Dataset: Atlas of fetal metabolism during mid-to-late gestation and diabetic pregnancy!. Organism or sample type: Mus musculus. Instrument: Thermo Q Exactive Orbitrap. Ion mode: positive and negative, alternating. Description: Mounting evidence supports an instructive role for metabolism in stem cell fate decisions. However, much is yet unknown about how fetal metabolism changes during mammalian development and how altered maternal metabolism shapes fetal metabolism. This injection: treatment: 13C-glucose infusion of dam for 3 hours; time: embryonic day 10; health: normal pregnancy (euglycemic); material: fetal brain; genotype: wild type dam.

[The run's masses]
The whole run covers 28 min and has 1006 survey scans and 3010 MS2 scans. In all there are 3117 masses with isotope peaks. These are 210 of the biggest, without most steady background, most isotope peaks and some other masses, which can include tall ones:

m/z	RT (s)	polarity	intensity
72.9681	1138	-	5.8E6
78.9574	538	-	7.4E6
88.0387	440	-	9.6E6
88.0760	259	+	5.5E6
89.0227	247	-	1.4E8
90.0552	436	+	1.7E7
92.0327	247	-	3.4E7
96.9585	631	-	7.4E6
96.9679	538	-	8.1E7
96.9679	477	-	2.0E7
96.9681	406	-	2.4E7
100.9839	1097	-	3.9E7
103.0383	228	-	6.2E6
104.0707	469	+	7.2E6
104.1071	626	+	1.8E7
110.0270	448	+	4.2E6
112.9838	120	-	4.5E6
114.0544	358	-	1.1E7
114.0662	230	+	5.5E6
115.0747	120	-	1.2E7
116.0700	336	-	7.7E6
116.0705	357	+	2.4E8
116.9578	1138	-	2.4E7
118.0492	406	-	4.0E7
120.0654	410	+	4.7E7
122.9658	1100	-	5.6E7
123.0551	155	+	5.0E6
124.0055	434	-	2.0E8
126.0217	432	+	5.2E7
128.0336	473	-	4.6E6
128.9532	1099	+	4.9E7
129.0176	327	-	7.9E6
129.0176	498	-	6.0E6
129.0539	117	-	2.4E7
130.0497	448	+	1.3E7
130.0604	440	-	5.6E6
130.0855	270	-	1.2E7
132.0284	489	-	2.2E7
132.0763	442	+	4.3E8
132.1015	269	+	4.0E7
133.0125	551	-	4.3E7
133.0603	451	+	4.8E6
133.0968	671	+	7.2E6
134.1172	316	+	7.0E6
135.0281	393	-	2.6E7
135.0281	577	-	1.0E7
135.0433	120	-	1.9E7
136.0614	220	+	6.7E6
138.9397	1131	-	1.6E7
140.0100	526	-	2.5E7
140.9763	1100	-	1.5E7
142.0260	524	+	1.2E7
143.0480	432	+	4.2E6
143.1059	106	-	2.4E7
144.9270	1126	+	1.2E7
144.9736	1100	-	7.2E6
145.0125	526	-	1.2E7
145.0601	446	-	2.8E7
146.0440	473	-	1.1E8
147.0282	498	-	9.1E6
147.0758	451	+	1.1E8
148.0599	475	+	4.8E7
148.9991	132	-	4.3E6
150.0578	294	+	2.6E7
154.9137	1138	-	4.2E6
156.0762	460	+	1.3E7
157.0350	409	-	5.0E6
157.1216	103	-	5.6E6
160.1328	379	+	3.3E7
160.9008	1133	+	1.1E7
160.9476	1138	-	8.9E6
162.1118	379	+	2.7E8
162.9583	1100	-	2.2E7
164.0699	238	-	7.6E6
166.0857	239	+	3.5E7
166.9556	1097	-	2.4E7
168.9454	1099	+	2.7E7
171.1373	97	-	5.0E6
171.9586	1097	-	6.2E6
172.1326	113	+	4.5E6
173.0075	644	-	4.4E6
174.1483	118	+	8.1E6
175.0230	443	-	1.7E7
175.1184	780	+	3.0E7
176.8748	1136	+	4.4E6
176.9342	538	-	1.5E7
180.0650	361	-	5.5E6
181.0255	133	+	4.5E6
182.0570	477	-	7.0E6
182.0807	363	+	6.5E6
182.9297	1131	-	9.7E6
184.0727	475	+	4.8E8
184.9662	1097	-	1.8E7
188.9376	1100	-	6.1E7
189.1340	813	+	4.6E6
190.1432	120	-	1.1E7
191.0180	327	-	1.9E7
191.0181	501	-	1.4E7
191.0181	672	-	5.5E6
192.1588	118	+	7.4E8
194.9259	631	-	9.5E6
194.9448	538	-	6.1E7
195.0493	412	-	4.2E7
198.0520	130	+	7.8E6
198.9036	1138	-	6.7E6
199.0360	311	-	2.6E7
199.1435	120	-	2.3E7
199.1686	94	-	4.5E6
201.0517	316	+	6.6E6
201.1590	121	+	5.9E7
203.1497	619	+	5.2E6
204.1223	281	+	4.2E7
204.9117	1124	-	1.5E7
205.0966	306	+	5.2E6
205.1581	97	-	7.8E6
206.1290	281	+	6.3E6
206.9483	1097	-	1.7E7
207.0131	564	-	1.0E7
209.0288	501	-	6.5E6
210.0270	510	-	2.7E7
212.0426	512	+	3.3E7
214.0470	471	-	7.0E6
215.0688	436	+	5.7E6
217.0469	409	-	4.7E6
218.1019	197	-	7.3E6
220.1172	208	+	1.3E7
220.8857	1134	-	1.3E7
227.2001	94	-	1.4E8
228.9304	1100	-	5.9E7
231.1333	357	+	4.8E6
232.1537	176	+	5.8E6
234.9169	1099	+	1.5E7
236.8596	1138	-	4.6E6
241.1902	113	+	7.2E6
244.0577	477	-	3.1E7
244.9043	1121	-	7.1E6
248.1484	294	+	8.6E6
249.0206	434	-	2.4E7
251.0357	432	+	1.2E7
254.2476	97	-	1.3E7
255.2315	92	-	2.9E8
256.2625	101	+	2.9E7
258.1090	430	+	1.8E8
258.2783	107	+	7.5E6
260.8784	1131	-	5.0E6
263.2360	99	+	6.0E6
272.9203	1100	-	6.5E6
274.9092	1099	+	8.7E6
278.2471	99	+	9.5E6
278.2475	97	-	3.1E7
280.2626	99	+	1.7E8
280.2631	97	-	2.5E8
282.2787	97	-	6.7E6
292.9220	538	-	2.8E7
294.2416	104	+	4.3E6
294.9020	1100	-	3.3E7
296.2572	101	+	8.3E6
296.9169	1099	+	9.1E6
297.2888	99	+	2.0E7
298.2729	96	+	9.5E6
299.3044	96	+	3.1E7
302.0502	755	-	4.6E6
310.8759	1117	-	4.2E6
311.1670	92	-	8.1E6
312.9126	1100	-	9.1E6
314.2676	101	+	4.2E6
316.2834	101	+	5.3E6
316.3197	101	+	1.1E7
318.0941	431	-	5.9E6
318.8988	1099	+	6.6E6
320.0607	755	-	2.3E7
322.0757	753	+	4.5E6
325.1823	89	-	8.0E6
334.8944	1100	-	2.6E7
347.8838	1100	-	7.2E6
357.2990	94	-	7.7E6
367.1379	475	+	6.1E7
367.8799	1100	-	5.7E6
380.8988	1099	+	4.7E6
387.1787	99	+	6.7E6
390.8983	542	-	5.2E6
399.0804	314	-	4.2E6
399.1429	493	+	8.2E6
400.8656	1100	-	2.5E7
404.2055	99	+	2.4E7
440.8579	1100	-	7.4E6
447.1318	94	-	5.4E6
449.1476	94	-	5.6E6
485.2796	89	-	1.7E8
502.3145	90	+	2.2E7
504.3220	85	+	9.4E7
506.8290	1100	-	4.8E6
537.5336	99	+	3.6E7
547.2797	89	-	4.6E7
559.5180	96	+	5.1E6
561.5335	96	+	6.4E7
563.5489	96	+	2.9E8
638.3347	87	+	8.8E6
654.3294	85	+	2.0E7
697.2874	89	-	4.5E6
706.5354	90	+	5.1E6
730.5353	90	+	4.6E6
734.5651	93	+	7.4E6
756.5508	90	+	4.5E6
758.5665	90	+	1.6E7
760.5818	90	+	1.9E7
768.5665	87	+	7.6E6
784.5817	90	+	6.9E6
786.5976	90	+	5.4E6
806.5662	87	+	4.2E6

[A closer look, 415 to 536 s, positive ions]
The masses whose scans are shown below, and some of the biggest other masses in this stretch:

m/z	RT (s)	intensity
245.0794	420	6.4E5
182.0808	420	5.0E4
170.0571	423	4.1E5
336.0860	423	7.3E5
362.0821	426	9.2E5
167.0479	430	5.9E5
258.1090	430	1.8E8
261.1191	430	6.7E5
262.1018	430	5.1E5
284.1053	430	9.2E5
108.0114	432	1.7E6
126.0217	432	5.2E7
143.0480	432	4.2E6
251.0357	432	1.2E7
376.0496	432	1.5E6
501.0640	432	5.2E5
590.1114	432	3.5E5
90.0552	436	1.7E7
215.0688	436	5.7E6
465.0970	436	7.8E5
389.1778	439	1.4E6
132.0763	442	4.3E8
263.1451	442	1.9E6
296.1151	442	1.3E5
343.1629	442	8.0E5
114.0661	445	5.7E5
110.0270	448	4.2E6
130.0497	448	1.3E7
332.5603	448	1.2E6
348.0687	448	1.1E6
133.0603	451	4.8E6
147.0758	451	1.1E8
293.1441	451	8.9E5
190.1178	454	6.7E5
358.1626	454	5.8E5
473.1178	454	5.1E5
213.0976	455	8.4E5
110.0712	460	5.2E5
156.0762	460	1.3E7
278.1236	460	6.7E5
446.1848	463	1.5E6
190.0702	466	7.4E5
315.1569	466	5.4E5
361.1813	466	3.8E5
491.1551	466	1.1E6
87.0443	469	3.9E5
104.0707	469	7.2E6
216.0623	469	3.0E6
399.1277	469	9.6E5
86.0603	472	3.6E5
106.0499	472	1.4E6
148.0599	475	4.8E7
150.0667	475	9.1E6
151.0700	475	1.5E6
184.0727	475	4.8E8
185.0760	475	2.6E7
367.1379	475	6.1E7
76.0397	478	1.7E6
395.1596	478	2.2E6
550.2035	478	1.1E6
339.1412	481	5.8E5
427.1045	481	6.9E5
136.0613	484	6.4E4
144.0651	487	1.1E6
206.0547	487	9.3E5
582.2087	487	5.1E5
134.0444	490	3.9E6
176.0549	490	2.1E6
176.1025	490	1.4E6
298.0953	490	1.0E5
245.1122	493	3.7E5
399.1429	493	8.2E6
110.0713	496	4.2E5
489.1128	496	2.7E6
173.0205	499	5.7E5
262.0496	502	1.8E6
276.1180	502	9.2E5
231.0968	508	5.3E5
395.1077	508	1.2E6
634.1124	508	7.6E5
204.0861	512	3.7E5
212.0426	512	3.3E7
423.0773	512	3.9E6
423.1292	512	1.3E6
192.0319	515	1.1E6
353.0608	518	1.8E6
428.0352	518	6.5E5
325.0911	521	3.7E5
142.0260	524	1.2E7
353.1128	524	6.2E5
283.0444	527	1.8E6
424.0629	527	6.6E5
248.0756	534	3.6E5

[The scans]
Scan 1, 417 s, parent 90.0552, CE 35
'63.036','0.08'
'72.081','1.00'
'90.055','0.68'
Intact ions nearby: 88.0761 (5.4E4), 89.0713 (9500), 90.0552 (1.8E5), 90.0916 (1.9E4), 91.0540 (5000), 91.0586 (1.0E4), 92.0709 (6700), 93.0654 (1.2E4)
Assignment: Composition C3H8NO2+; not identified further. This scan alone may not settle the call.

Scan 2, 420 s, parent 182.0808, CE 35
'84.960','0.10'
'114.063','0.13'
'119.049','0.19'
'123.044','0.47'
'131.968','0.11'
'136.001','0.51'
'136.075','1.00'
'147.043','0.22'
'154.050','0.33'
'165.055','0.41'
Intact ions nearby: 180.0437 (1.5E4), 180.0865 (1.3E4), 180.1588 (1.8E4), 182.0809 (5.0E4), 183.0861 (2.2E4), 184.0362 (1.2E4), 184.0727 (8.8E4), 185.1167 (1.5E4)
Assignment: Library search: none. Formula: undetermined. Precursor loses NH3 to 165.055, C2H4 to 154.050, H2O + NH3 to 147.043, CH2O2 to 136.075.

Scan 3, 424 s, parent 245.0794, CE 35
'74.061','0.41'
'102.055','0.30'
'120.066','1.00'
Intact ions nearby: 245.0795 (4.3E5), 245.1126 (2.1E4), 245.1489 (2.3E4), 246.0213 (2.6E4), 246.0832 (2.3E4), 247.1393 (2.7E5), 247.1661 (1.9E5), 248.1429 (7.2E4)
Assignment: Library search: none. Formula: undetermined. Low-mass fragments fit 120.066 C4H10NO3+, 102.055 C4H8NO2+, 74.061 C3H8NO+.

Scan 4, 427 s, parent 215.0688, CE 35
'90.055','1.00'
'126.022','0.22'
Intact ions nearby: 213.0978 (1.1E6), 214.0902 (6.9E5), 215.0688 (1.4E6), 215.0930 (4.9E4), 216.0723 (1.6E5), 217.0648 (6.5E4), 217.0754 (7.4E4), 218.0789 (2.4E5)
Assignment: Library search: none. Ranked ion formulas (unconfirmed): C5H15N2O5S+ 0.68. The first would be C5H14N2O5S as [M+H]+. Low-mass fragments fit 90.055 C3H8NO2+.

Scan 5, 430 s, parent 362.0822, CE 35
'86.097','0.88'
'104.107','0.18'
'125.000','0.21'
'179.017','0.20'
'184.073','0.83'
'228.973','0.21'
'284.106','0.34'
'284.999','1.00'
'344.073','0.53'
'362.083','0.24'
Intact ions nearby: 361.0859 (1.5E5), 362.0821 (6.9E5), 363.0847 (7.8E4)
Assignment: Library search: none. Formula: undetermined. Precursor loses H2O to 344.073. Low-mass fragments fit 104.107 C5H14NO+, 86.097 C5H12N+. Often a marker: 104.107 (choline); isomers are possible.

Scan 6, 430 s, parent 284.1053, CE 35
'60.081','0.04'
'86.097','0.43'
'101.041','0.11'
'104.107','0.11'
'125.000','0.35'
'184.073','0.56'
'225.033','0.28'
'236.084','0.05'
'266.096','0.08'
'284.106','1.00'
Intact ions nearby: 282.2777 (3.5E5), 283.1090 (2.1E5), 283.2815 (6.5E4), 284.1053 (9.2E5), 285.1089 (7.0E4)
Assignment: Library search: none. Ranked ion formulas (unconfirmed): C13H19NO4P+ 0.39. Precursor loses H2O to 266.096, C3H9N to 225.033. Low-mass fragments fit 104.107 C5H14NO+, 86.097 C5H12N+, 60.081 C3H10N+. Often a marker: 104.107 (choline); isomers are possible.

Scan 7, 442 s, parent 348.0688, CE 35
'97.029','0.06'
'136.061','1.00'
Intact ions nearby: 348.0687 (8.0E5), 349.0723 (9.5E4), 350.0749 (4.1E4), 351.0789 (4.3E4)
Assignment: Likely adenosine 5'-monophosphate, Nc1ncnc2c1ncn2C1OC(COP(=O)(O)O)C(O)C1O (C10H14N5O7P, [M+H]+). Confidence 0.78.
Structure candidates for C10H14N5O7P [M+H]+, most likely first:
  adenosine 5'-monophosphate, Nc1ncnc2c1ncn2C1OC(COP(=O)(O)O)C(O)C1O, p=0.78
  2'-Adenylic acid, Nc1ncnc2c1ncn2C1OC(CO)C(O)C1OP(=O)(O)O, p=0.04
  other, p=0.18

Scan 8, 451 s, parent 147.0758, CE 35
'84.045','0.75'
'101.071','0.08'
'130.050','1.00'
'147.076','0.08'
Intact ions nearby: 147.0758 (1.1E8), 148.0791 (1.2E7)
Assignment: Putatively Glutamine (C5H10N2O3, [M+H]+): NC(=O)CCC(N)C(=O)O

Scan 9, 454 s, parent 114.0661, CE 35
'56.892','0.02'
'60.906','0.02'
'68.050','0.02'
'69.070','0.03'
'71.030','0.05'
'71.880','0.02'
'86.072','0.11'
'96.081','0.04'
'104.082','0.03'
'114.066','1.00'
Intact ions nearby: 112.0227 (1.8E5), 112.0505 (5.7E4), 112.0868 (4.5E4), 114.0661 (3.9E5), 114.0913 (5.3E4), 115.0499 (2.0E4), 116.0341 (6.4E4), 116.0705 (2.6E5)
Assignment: Composition C4H8N3O+; not identified further. This scan alone may not settle the call.

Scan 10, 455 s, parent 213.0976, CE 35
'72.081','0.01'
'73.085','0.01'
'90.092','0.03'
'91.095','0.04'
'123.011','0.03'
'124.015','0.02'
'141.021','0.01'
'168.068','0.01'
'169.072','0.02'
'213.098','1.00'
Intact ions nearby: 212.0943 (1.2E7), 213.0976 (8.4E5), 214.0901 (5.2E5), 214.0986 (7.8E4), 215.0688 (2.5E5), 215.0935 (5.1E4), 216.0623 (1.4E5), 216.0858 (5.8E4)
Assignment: Composition C7H18NO4S+; not identified further. Confidence 0.98. Class: Organic sulfonic acids and derivatives. The selected precursor is its M+1 isotope peak.

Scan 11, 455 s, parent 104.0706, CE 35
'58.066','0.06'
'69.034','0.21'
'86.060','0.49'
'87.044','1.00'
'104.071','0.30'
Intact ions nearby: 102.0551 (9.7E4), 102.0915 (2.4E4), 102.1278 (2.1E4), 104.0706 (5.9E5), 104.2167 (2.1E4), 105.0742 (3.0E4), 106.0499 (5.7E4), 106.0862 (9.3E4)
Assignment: Likely gamma-Aminobutyric acid, NCCCC(=O)O (C4H9NO2, [M+H]+). Confidence 0.75.
Structure candidates for C4H9NO2 [M+H]+, most likely first:
  gamma-Aminobutyric acid, NCCCC(=O)O, p=0.75
  other, p=0.25

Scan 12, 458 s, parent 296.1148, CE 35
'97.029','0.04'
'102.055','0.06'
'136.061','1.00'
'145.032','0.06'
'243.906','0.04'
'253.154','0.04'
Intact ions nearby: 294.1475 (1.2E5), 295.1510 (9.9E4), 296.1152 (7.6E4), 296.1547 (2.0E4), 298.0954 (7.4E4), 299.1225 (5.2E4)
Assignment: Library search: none. Ranked ion formulas (unconfirmed): C11H22NO6S+ 0.42. Low-mass fragments fit 102.055 C4H8NO2+.

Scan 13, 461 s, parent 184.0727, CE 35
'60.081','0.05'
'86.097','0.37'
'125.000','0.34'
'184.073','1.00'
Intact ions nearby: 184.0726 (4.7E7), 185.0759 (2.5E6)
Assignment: Composition C5H15NO4P+; not identified further. Confidence 1.00.

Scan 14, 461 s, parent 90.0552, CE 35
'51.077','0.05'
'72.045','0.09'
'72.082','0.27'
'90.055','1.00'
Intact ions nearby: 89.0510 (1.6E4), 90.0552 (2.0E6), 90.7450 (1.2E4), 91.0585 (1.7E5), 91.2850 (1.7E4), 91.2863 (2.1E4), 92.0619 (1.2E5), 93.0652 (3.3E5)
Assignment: Composition C3H8NO2+; not identified further. This scan alone may not settle the call.

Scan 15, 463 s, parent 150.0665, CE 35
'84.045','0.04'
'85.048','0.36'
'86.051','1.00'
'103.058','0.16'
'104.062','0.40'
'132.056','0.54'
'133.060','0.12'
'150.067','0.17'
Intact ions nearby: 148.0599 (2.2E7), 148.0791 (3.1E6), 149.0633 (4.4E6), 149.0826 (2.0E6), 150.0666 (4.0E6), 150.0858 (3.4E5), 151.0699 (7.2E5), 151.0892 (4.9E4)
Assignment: Composition C5H10NO4+; not identified further. The selected precursor is its M+2 isotope peak.

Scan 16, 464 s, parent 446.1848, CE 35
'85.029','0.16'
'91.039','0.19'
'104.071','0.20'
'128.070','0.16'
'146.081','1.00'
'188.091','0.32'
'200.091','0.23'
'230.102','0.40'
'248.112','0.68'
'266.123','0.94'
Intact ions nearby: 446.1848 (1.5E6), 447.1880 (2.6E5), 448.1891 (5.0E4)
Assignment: Likely formula C16H31NO13 ([M+H]+, ion C16H32NO13+). Confidence 0.99. Class: Organooxygen compounds.

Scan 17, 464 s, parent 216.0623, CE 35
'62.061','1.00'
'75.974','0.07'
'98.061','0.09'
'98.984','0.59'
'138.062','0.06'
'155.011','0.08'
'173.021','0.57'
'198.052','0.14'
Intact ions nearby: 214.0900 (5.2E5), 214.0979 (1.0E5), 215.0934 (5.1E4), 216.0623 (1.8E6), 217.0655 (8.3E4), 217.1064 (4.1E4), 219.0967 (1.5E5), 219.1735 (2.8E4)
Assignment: Likely glycerol-3-phosphoethanolamine, NCCOP(=O)(O)OCC(O)CO (C5H14NO6P, [M+H]+). Confidence 0.87. Class: Glycerophospholipids.
Structure candidates for C5H14NO6P [M+H]+, most likely first:
  glycerol-3-phosphoethanolamine, NCCOP(=O)(O)OCC(O)CO, p=0.87
  other, p=0.13

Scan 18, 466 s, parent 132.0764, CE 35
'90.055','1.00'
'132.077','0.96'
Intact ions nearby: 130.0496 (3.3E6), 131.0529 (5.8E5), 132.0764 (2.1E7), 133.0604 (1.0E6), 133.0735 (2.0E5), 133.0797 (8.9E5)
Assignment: Likely Creatine, CN(CC(=O)O)C(=N)N (C4H9N3O2, [M+H]+). Confidence 0.85. Class: Carboxylic acids and derivatives.
Structure candidates for C4H9N3O2 [M+H]+, most likely first:
  Creatine, CN(CC(=O)O)C(=N)N, p=0.85
  other, p=0.15

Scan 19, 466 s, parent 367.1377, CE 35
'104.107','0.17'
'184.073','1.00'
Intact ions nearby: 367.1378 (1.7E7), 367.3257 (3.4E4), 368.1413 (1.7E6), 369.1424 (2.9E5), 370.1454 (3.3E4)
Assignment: Composition C10H29N2O8P2+; not identified further. This ion alone may not settle the call. Confidence 0.98.

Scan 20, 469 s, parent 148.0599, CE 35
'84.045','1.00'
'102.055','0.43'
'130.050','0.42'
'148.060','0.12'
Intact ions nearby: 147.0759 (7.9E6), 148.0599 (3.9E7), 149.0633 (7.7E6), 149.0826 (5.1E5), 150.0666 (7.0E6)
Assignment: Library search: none. Formula: undetermined. Precursor loses H2O to 130.050, CH2O2 to 102.055, CH2O2 + H2O to 84.045. Low-mass fragments fit 130.050 C5H8NO3+, 102.055 C4H8NO2+, 84.045 C4H6NO+. Often a marker: 84.045 (glutamate or glutamine fragment); isomers are possible.

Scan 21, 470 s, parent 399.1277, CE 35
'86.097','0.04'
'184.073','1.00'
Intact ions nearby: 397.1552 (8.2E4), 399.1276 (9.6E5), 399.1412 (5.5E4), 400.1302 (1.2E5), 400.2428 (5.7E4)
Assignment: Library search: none. Ranked ion formulas (unconfirmed): C12H24N4O9P+ 0.12.

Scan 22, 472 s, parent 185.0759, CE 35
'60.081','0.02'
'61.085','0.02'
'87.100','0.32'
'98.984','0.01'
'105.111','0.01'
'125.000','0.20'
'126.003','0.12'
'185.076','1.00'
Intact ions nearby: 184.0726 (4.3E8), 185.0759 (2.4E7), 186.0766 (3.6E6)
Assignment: Composition C5H15NO4P+; not identified further. The selected precursor is its M+1 isotope peak.

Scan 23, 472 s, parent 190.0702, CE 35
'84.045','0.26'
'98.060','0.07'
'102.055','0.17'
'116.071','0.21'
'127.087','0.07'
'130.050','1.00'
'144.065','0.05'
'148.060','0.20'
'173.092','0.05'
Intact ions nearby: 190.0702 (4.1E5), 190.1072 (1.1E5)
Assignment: [M+H]+ of N-acetyl-dl-glutamic acid (C7H11NO5); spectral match. CC(O)=NC(CCC(=O)O)C(=O)O

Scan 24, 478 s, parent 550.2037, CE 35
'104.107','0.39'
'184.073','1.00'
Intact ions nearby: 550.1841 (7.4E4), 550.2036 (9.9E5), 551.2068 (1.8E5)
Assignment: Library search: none. Ranked ion formulas (unconfirmed): C23H37NO12P+ 0.31; C28H33NNaO9+ 0.11. Low-mass fragments fit 104.107 C5H14NO+. Often a marker: 104.107 (choline); isomers are possible.

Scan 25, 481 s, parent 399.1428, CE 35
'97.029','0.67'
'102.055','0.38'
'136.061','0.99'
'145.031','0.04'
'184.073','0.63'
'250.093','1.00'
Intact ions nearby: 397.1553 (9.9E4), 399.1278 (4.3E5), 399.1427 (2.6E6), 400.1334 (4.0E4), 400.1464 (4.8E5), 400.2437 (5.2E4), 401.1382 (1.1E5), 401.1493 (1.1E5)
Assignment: [M+H]+ of S-adenosyl-L-methionine (C15H22N6O5S); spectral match. C[S+](CCC(N)C(=O)[O-])CC1OC(n2cnc3c(N)ncnc32)C(O)C1O

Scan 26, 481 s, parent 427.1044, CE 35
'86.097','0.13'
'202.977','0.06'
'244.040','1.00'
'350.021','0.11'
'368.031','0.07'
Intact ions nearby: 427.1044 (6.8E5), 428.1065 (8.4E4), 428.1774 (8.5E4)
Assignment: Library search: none. Ranked ion formulas (unconfirmed): C22H20ClN2O5+ 0.10. Low-mass fragments fit 86.097 C5H12N+.

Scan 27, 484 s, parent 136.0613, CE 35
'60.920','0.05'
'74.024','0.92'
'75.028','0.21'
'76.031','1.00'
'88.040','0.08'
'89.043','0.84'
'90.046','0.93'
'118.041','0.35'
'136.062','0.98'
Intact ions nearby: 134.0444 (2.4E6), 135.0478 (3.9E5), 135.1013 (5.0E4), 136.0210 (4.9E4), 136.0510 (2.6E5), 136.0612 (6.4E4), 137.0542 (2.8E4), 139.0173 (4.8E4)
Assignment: Best ion formula, uncertain: C5H6N5+. Possibly formed in the source. Some main peaks are unassigned, so the spectrum may be mixed. The spectrum may be mixed.

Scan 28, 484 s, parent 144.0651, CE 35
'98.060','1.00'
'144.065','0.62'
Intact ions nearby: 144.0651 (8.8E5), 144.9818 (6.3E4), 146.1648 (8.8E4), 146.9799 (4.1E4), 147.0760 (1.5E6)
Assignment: Composition C6H10NO3+; not identified further. Confidence 1.00.

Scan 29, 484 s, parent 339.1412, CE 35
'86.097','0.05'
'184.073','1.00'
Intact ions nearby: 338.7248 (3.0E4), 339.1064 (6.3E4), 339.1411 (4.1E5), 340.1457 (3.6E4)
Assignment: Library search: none. Ranked ion formulas (unconfirmed): C16H20N4NaO3+ 0.09.

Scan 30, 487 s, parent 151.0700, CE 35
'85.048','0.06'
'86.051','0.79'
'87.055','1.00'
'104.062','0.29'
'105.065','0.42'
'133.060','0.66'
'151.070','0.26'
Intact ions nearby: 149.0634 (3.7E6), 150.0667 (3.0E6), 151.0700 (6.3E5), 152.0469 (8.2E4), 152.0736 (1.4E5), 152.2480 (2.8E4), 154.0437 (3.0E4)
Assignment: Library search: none. Formula: undetermined. Precursor loses H2O to 133.060, CH2O2 to 105.065, CH2O2 + H2O to 87.055. Low-mass fragments fit 105.065 C3H9N2O2+, 87.055 C3H7N2O+.

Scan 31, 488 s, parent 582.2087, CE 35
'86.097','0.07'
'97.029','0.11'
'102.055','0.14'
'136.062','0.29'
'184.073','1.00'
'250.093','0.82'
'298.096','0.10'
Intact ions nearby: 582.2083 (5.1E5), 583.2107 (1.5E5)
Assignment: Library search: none. Ranked ion formulas (unconfirmed): C32H33NNaO8+ 0.11. Low-mass fragments fit 102.055 C4H8NO2+, 86.097 C5H12N+.

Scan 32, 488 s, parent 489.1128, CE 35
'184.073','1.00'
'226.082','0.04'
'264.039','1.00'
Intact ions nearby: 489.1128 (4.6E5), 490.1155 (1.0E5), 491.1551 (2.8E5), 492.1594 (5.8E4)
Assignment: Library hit: Citicoline; C14H26N4O11P2; [M+H]+; C[N+](C)(C)CCOP(=O)([O-])OP(=O)(O)OCC1OC(n2ccc(N)nc2=O)C(O)C1O. (Pyrimidine nucleotides)

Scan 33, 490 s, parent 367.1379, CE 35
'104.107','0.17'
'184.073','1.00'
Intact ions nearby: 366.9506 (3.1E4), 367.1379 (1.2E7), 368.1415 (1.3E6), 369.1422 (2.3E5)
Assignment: Composition C10H29N2O8P2+; not identified further. This ion alone may not settle the call. Confidence 0.96.

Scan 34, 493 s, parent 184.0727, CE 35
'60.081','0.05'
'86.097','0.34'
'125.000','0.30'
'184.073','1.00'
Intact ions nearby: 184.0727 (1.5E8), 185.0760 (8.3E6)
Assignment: Composition C5H15NO4P+; not identified further. Confidence 1.00.

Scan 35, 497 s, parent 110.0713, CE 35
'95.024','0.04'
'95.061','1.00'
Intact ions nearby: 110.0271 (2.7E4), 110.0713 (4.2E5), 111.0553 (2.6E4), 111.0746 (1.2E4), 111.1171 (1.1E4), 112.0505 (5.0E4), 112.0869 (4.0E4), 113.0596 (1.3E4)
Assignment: Best ion formula, uncertain: C5H8N3+.

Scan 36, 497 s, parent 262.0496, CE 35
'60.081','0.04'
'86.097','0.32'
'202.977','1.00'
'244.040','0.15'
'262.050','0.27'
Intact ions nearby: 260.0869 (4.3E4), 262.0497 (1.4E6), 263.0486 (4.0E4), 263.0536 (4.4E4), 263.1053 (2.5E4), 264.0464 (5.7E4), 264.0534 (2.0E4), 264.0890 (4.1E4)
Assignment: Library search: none. Ranked ion formulas (unconfirmed): C11H13NNaO3S+ 0.28; C6H17NO6PS+ 0.27; C10H14Cl2N3O+ 0.09. Precursor loses H2O to 244.040, C3H9N to 202.977. Low-mass fragments fit 86.097 C5H12N+.

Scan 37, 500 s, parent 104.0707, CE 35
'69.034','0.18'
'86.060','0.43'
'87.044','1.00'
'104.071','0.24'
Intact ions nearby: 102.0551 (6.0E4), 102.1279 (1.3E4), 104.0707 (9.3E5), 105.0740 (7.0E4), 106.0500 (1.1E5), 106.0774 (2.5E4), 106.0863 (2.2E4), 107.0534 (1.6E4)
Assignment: Likely gamma-Aminobutyric acid, NCCCC(=O)O (C4H9NO2, [M+H]+). Confidence 0.75.
Structure candidates for C4H9NO2 [M+H]+, most likely first:
  gamma-Aminobutyric acid, NCCCC(=O)O, p=0.75
  other, p=0.25

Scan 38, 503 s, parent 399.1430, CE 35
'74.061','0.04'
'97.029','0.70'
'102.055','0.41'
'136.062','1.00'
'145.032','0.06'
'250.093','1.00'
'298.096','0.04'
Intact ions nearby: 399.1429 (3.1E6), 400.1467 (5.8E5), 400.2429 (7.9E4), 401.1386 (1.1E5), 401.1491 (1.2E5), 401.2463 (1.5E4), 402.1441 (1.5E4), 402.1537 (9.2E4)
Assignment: Neutral formula C15H22N6O5S ([M+H]+); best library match S-adenosyl-L-methionine, SMILES C[S+](CCC(N)C(=O)[O-])CC1OC(n2cnc3c(N)ncnc32)C(O)C1O.

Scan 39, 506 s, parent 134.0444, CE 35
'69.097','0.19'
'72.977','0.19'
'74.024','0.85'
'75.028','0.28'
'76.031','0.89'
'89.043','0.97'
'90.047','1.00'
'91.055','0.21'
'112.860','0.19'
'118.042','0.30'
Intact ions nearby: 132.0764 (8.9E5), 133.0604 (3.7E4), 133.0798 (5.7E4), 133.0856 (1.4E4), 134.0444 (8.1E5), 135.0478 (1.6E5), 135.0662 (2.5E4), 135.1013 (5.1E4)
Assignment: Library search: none. Formula: undetermined. Precursor loses C2H4O2 to 74.024. Low-mass fragments fit 74.024 C2H4NO2+.

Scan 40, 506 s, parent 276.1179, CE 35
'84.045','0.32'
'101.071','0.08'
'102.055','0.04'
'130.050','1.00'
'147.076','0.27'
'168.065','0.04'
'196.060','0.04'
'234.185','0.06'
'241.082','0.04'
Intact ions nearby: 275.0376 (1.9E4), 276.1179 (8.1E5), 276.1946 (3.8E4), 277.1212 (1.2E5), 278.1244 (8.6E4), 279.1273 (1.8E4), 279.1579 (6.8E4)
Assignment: Composition C10H18N3O6+; not identified further. Confidence 1.00. Class: Carboxylic acids and derivatives.

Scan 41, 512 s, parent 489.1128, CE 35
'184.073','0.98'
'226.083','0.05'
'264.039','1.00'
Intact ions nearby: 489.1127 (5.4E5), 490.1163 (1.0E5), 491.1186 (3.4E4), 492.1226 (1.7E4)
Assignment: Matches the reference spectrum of Citicoline. Formula C14H26N4O11P2, ion [M+H]+, structure C[N+](C)(C)CCOP(=O)([O-])OP(=O)(O)OCC1OC(n2ccc(N)nc2=O)C(O)C1O.

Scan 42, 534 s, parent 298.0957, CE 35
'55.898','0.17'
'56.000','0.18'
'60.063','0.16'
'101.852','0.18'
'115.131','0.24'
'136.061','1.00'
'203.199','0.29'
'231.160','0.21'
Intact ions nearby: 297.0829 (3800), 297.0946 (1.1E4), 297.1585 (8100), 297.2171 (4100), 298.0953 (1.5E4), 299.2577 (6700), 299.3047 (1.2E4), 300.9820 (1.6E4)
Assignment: Best ion formula, uncertain: C11H16N5O3S+. Some main peaks are unassigned, so the spectrum may be mixed.

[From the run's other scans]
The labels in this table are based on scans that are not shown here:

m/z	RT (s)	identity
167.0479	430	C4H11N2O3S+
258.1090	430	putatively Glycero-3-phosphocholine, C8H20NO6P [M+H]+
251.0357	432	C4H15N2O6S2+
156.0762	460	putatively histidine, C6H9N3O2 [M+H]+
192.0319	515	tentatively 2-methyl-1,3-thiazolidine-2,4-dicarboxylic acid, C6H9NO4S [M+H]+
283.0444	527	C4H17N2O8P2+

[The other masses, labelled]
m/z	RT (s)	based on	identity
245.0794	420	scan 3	no label
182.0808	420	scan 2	no label
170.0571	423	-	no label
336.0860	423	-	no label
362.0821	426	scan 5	no label
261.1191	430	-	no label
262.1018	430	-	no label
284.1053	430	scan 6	no label
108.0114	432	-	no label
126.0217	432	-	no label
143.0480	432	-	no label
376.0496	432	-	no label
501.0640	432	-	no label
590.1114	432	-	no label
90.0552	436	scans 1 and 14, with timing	C3H8NO2+, probably an in-source fragment of the molecule that gives 132.0763 (likely Creatine)
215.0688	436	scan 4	no label
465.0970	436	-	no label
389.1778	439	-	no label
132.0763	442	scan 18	likely Creatine, C4H9N3O2 [M+H]+
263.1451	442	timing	probably [2M+H]+ of the molecule that gives 132.0763 (likely Creatine)
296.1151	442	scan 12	no label
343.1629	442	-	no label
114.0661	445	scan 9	probably C4H8N3O+
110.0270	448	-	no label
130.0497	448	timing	probably [M+H-NH3]+ of the molecule that gives 147.0758 (putatively Glutamine)
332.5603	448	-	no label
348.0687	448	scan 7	likely adenosine 5'-monophosphate, C10H14N5O7P [M+H]+
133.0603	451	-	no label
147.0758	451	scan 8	putatively Glutamine, C5H10N2O3 [M+H]+
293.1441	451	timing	probably [2M+H]+ of the molecule that gives 147.0758 (putatively Glutamine)
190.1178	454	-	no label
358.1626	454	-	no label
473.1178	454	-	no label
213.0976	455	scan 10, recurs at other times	perhaps an isotope peak of C7H18NO4S+ (perhaps background, or a peak's tail)
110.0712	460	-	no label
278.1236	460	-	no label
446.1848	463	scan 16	probably C16H31NO13 [M+H]+
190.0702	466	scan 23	putatively N-acetyl-dl-glutamic acid, C7H11NO5 [M+H]+
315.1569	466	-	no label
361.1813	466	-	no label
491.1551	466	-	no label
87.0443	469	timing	probably [M+H-NH3]+ of the molecule that gives 104.0707 (likely gamma-Aminobutyric acid)
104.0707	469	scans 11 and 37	likely gamma-Aminobutyric acid, C4H9NO2 [M+H]+
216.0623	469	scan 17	likely glycerol-3-phosphoethanolamine, C5H14NO6P [M+H]+
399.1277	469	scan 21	no label
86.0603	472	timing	probably [M+H-H2O]+ of the molecule that gives 104.0707 (likely gamma-Aminobutyric acid)
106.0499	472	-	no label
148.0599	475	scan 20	no label
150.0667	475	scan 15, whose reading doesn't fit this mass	no label
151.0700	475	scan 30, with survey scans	probably an isotope peak of 150.0667
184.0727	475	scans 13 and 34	C5H15NO4P+
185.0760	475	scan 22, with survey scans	probably an isotope peak of 184.0727
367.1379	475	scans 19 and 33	probably C10H29N2O8P2+
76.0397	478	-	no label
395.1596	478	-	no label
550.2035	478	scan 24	no label
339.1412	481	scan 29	no label
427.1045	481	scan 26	no label
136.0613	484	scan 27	tentatively C5H6N5+ (the spectrum may be mixed)
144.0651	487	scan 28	C6H10NO3+
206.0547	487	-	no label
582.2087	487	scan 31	no label
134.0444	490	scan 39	no label
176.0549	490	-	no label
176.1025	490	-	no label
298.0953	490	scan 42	tentatively C11H16N5O3S+ (the spectrum may be mixed)
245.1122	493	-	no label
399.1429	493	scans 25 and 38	putatively S-adenosyl-L-methionine, C15H22N6O5S [M+H]+
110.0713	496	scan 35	tentatively C5H8N3+
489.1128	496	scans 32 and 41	putatively Citicoline, C14H26N4O11P2 [M+H]+
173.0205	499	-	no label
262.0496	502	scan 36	no label
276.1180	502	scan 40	C10H18N3O6+
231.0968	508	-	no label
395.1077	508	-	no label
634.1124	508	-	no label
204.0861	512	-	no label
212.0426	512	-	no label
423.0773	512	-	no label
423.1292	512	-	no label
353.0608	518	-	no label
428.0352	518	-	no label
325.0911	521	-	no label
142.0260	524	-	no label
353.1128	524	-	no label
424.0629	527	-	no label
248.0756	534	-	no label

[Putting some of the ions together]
- At 442 s, 3 masses probably come from one molecule, likely Creatine (C4H9N3O2): 132.0763 [M+H]+, 263.1451 [2M+H]+ and 90.0552 fragment.
- At 451 s, 3 masses probably come from one molecule, putatively Glutamine (C5H10N2O3): 147.0758 [M+H]+, 293.1441 [2M+H]+ and 130.0497 [M+H-NH3]+.
- At 469 s, 3 masses probably come from one molecule, likely gamma-Aminobutyric acid (C4H9NO2): 104.0707 [M+H]+, 86.0603 [M+H-H2O]+ and 87.0443 [M+H-NH3]+.